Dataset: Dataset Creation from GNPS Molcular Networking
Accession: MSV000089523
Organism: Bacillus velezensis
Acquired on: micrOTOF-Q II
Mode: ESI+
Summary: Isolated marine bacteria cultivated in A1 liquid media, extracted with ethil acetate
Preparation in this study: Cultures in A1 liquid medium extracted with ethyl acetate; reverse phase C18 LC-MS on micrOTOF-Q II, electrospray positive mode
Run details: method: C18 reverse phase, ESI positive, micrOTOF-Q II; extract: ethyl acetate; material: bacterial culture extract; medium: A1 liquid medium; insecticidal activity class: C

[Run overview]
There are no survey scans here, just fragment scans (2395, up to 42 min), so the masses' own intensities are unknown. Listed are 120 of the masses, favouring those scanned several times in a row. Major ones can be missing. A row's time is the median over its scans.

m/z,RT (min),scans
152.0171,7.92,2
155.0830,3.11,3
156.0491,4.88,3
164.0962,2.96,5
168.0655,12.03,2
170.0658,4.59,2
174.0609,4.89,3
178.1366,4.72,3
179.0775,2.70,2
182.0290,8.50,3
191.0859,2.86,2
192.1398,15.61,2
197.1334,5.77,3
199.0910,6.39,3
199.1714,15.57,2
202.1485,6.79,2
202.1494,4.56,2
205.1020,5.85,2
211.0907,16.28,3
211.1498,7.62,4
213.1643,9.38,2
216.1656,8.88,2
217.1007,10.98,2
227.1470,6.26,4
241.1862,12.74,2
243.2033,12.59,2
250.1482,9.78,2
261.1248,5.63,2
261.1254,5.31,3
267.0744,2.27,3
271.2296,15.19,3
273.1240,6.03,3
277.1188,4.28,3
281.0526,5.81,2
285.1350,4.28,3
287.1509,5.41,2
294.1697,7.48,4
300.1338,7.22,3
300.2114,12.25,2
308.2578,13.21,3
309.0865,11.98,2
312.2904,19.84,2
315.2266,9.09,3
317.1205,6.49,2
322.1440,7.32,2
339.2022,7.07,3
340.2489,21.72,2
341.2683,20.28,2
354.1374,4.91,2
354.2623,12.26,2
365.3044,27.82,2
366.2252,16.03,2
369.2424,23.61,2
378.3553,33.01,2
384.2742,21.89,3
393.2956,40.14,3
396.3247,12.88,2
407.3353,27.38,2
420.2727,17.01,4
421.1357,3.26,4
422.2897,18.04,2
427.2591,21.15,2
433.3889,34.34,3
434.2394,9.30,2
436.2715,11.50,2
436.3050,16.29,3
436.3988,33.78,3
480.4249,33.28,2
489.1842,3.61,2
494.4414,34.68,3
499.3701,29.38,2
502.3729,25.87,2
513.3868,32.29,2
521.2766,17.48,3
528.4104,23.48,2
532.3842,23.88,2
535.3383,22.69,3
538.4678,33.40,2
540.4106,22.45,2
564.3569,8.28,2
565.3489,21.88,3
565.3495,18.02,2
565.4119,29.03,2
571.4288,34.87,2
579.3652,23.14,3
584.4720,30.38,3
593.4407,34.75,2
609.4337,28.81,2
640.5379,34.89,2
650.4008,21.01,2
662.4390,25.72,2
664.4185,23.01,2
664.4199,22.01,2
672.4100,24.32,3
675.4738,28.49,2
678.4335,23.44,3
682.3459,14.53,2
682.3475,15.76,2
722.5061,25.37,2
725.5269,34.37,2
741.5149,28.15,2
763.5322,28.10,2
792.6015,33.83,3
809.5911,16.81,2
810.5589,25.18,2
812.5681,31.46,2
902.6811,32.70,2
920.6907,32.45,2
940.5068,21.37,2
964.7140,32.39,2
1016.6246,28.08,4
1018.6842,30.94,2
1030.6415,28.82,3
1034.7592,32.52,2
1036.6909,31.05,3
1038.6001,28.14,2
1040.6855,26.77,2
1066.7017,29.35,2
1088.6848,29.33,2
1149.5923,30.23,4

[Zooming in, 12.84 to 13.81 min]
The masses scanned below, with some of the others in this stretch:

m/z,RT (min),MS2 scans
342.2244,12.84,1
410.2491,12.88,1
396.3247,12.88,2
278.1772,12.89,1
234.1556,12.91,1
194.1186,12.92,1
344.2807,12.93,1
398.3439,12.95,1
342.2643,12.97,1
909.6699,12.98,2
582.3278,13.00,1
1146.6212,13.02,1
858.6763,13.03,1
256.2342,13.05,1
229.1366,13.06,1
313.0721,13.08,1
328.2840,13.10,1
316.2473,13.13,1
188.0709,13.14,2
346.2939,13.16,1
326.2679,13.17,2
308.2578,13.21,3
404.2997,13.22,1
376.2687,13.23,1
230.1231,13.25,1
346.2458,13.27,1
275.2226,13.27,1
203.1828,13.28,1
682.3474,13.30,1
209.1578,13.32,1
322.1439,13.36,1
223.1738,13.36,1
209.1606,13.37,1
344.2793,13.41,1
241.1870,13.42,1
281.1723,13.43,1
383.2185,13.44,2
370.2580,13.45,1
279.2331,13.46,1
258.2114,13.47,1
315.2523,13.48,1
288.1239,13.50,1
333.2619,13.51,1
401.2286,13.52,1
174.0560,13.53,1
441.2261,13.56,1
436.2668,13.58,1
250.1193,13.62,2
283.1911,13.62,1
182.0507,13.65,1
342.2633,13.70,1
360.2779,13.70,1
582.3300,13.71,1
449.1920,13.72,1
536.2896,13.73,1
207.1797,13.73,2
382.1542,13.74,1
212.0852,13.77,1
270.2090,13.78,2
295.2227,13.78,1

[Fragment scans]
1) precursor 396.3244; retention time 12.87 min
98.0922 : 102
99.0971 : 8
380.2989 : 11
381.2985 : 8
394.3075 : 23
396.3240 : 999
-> Composition C27H42NO+; not identified further.

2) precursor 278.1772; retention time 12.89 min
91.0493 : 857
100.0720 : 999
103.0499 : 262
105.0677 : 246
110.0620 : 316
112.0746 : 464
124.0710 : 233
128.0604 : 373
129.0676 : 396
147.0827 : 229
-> Ion C16H24NO3+, likely [M+H]+ of C16H23NO3; structure open. Some main peaks are unassigned, so the spectrum may be mixed.

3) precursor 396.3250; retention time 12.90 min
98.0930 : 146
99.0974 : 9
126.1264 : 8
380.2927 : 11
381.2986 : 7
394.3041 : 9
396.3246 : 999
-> Composition C27H42NO+; not identified further.

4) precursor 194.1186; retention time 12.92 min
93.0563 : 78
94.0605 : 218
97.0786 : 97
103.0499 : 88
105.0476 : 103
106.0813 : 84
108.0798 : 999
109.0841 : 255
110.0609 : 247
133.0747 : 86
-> Ion C11H16NO2+, likely [M+H]+ of C11H15NO2; structure open. Estimated probability 0.81.
Peak assignments:
  108.0798 C7H10N+
  110.0609 C6H8NO+

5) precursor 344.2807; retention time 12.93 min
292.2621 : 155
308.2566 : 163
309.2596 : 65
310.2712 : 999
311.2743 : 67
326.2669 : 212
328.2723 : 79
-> Best ion formula, uncertain: C19H38NO4+.

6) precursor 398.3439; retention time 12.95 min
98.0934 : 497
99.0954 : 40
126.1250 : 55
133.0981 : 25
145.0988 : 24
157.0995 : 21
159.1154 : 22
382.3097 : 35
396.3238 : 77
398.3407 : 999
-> Composition C27H44NO+; not identified further.

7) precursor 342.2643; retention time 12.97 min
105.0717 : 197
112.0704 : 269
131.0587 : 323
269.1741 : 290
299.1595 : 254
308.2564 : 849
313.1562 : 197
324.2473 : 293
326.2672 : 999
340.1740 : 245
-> Tentative formulas, best first: C19H36NO4+ 0.17.

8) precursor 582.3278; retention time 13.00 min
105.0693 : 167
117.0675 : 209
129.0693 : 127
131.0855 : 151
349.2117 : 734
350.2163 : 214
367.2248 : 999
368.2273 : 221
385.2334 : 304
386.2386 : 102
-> Best ion formula, uncertain: C30H48NO10+. Estimated probability 0.81.
Peak assignments:
  105.0693 C8H9+
  117.0675 C9H9+
  129.0693 C10H9+
  131.0855 C10H11+
  385.2334 C24H33O4+

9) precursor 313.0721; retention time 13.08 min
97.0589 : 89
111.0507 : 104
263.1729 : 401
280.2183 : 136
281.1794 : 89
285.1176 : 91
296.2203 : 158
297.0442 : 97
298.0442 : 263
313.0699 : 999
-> Best ion formula, uncertain: C17H13O6+. A better scan would help confirm this.

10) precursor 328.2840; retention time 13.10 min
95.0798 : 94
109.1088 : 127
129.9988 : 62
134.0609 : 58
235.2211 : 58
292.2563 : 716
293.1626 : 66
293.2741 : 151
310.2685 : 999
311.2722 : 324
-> Best ion formula, uncertain: C19H38NO3+. Another ion of the same compound would help confirm this. Some main peaks are unassigned, so the spectrum may be mixed.

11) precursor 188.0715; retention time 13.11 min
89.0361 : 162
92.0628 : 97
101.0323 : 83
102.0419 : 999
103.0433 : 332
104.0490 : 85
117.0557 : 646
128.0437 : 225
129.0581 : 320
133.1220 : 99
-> No confident match or formula.

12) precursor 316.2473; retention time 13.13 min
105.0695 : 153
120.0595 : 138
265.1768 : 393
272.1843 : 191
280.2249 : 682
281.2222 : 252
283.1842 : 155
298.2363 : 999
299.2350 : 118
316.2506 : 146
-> Best ion formula, uncertain: C17H34NO4+. Estimated probability 0.78.
Peak assignments:
  105.0695 C8H9+
  272.1843 C14H26NO4+
  280.2249 C17H30NO2+
  298.2363 C17H32NO3+

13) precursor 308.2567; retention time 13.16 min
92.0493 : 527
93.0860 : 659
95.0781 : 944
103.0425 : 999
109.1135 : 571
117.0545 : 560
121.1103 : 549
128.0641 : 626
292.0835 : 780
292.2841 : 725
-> Best ion formula, uncertain: C19H34NO2+. A better scan would help confirm this. Some main peaks are unassigned, so the spectrum may be mixed.

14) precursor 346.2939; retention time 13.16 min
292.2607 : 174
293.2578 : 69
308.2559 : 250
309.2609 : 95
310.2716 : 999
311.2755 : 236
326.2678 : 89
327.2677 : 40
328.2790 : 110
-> Ion C19H40NO4+, likely [M+H]+ of C19H39NO4; structure open. Estimated probability 0.91.
Peak assignments:
  292.2607 C19H34NO+
  310.2716 C19H36NO2+

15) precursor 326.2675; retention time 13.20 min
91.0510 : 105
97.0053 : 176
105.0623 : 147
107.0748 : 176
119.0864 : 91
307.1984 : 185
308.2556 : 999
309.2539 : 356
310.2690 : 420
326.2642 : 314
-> Best ion formula, uncertain: C19H36NO3+. A better scan would help confirm this.

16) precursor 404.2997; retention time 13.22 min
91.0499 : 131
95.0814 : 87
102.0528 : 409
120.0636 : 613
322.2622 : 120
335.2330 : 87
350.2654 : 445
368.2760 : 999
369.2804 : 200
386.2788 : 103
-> Best ion formula, uncertain: C21H42NO6+. Estimated probability 0.55.
Peak assignments:
  102.0528 C4H8NO2+
  120.0636 C4H10NO3+
  350.2654 C21H36NO3+
  368.2760 C21H38NO4+
Structure candidates for C21H41NO6 [M+H]+, most likely first:
  34% CCCCCCC(=O)CCCCCCCCCC(O)C(O)C(N)(CO)C(=O)O
  8% Mycestericin B, CCCCCCC(O)CCCCCCC=CCC(O)C(O)C(N)(CO)C(=O)O
  58% none of these

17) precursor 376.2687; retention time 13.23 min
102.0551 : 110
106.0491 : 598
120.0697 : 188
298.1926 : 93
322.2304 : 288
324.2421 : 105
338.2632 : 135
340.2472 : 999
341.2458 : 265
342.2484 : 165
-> Best ion formula, uncertain: C19H38NO6+. Estimated probability 0.60.
Peak assignments:
  102.0551 C4H8NO2+
  106.0491 C3H8NO3+
  340.2472 C19H34NO4+

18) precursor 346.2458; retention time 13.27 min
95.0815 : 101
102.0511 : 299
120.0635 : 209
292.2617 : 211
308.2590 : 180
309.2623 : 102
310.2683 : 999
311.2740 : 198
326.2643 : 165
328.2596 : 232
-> Losses from the precursor: HCl to 310.2683. Fragments with one fitting formula: 120.0635 C4H10NO3+.

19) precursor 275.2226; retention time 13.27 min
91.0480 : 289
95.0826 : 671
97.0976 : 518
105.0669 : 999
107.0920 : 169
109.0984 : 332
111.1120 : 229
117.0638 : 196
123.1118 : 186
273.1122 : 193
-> No annotation.

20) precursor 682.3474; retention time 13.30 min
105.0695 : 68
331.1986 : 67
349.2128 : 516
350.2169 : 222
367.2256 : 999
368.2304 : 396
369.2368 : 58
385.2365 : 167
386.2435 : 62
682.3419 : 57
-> Tentative formulas, best first: C34H52NO13+ 0.12.

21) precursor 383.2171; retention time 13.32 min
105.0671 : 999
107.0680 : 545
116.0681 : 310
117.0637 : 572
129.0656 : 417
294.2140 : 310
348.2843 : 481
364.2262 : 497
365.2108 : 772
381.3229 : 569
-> Fragments with one fitting formula: 117.0637 C4H9N2O2+, 107.0680 C4H11O3+.

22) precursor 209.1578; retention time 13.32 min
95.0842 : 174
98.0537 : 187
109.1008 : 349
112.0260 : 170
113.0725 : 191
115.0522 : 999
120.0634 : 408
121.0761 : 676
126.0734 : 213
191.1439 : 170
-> Fragments with one fitting formula: 120.0634 C4H10NO3+.

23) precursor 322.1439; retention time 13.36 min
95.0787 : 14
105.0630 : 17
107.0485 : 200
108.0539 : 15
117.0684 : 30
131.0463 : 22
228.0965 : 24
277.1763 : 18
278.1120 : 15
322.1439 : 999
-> Tentative formulas, best first: C12H24N3O5S+ 0.13.

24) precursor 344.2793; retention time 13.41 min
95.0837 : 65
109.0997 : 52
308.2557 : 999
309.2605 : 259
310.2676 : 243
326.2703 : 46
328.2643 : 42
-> Composition C19H38NO4+; not identified further. Estimated probability 0.96.
Peak assignments:
  95.0837 C7H11+
  109.0997 C8H13+
  308.2557 C19H34NO2+
  326.2703 C19H36NO3+

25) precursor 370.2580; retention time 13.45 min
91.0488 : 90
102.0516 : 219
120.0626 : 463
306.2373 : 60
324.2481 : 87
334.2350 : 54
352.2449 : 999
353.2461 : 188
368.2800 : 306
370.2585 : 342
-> Best ion formula, uncertain: C20H36NO5+.

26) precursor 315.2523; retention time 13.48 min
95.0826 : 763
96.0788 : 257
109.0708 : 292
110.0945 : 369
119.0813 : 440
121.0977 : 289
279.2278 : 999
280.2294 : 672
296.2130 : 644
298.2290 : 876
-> Losses from the precursor: 2 H2O to 279.2278.

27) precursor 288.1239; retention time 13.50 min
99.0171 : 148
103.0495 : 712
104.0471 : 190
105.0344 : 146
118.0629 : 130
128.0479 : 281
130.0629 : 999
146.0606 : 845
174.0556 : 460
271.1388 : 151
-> Unknown.

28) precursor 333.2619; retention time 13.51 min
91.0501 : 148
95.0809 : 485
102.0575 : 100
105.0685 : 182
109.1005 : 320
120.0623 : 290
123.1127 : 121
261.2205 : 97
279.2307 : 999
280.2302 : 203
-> Best ion formula, uncertain: C18H37O5+. Estimated probability 0.54. Class: Fatty Acyls.
Peak assignments:
  105.0685 C8H9+
  109.1005 C8H13+
  261.2205 C18H29O+
  279.2307 C18H31O2+

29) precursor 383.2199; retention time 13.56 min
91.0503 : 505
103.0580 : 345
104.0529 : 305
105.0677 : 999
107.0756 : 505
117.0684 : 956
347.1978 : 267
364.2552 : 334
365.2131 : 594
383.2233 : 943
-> Losses from the precursor: 2 H2O to 347.1978.

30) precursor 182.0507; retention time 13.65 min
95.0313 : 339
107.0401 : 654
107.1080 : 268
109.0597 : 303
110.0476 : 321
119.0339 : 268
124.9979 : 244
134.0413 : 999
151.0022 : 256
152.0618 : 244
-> Best ion formula, uncertain: C6H8N5S+. Some main peaks are unassigned, so the spectrum may be mixed.

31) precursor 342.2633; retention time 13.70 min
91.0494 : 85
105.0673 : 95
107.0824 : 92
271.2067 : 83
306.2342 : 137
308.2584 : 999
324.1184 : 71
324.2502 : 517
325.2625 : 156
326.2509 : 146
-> Best ion formula, uncertain: C19H36NO4+.

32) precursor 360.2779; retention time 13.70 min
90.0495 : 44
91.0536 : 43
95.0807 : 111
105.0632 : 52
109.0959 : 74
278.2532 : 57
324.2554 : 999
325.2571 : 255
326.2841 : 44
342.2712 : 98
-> Losses from the precursor: 2 H2O to 324.2554. Tentative formulas, best first: C19H38NO5+ 0.57. If right, neutral C19H37NO5, [M+H]+. Assuming C19H38NO5+: peaks explained: 324.2554 C19H34NO3+, 91.0536 C7H7+.

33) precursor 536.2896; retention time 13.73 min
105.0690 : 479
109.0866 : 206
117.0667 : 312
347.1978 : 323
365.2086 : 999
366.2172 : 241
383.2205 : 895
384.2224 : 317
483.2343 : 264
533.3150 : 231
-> Tentative formulas, best first: C34H38N3O3+ 0.22.

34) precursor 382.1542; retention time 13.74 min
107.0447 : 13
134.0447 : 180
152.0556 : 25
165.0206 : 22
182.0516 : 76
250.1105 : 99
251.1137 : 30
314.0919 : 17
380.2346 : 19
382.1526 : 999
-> Likely CSc1nc(NCC=C(C)C)c2ncn(C3OC(CO)C(O)C3O)c2n1 (C16H23N5O4S, [M+H]+). Estimated probability 0.71. Class: Purine nucleosides.
Peak assignments:
  107.0447 C2H7N2O3+
  152.0556 C5H6N5O+
  250.1105 C11H16N5S+
  314.0919 C11H16N5O4S+
  382.1526 precursor
Structure candidates for C16H23N5O4S [M+H]+, most likely first:
  71% CSc1nc(NCC=C(C)C)c2ncn(C3OC(CO)C(O)C3O)c2n1
  29% none of these

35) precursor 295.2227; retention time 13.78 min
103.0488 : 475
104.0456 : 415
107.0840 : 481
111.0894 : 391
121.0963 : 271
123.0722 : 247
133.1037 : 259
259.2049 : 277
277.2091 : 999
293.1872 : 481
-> Losses from the precursor: H2O to 277.2091.

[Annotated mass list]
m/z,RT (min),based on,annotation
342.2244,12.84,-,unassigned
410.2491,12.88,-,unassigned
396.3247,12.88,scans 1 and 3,probably C27H42NO+
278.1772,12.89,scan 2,probably C16H23NO3 [M+H]+ (the spectrum may be mixed)
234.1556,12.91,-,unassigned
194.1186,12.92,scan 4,probably C11H15NO2 [M+H]+
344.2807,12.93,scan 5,tentatively C19H38NO4+
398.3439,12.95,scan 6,probably C27H44NO+
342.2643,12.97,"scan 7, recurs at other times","unassigned (perhaps background, or a peak's tail)"
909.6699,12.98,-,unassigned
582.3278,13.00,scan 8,tentatively C30H48NO10+
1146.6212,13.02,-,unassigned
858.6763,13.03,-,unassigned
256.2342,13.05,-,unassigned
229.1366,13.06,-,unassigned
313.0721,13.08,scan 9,tentatively C17H13O6+
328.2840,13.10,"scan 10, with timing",probably [M+H-H2O]+ of the molecule that gives 346.2939 (C19H39NO4)
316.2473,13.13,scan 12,tentatively C17H34NO4+
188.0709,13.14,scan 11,unassigned
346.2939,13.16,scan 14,probably C19H39NO4 [M+H]+
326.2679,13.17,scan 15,tentatively C19H36NO3+
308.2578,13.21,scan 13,tentatively C19H34NO2+ (the spectrum may be mixed)
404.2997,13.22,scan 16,tentatively C21H42NO6+
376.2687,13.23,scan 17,tentatively C19H38NO6+
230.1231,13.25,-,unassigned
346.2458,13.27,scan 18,unassigned
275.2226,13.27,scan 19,unassigned
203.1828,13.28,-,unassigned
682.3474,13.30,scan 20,unassigned
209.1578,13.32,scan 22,unassigned
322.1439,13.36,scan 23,unassigned
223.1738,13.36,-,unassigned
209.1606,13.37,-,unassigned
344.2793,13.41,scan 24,C19H38NO4+
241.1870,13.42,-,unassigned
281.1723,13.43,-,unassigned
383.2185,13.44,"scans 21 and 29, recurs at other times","unassigned (perhaps background, or a peak's tail)"
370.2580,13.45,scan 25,tentatively C20H36NO5+
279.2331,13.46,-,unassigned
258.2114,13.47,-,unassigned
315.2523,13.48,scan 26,unassigned
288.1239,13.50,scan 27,unassigned
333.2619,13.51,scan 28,tentatively C18H37O5+
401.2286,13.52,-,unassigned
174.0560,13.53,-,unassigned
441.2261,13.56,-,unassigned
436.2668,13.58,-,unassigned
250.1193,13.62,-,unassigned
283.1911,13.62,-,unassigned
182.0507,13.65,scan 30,tentatively C6H8N5S+ (the spectrum may be mixed)
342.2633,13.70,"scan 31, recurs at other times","tentatively C19H36NO4+ (perhaps background, or a peak's tail)"
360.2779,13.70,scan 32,unassigned
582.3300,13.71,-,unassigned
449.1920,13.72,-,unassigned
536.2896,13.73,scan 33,unassigned
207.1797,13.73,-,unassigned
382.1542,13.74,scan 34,"likely CSc1nc(NCC=C(C)C)c2ncn(C3OC(CO)C(O)C3O)c2n1, C16H23N5O4S [M+H]+"
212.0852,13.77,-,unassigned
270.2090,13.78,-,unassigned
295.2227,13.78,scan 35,unassigned

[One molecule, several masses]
- At 13.16 min, 2 masses probably come from one molecule, C19H39NO4: 346.2939 [M+H]+ and 328.2840 [M+H-H2O]+.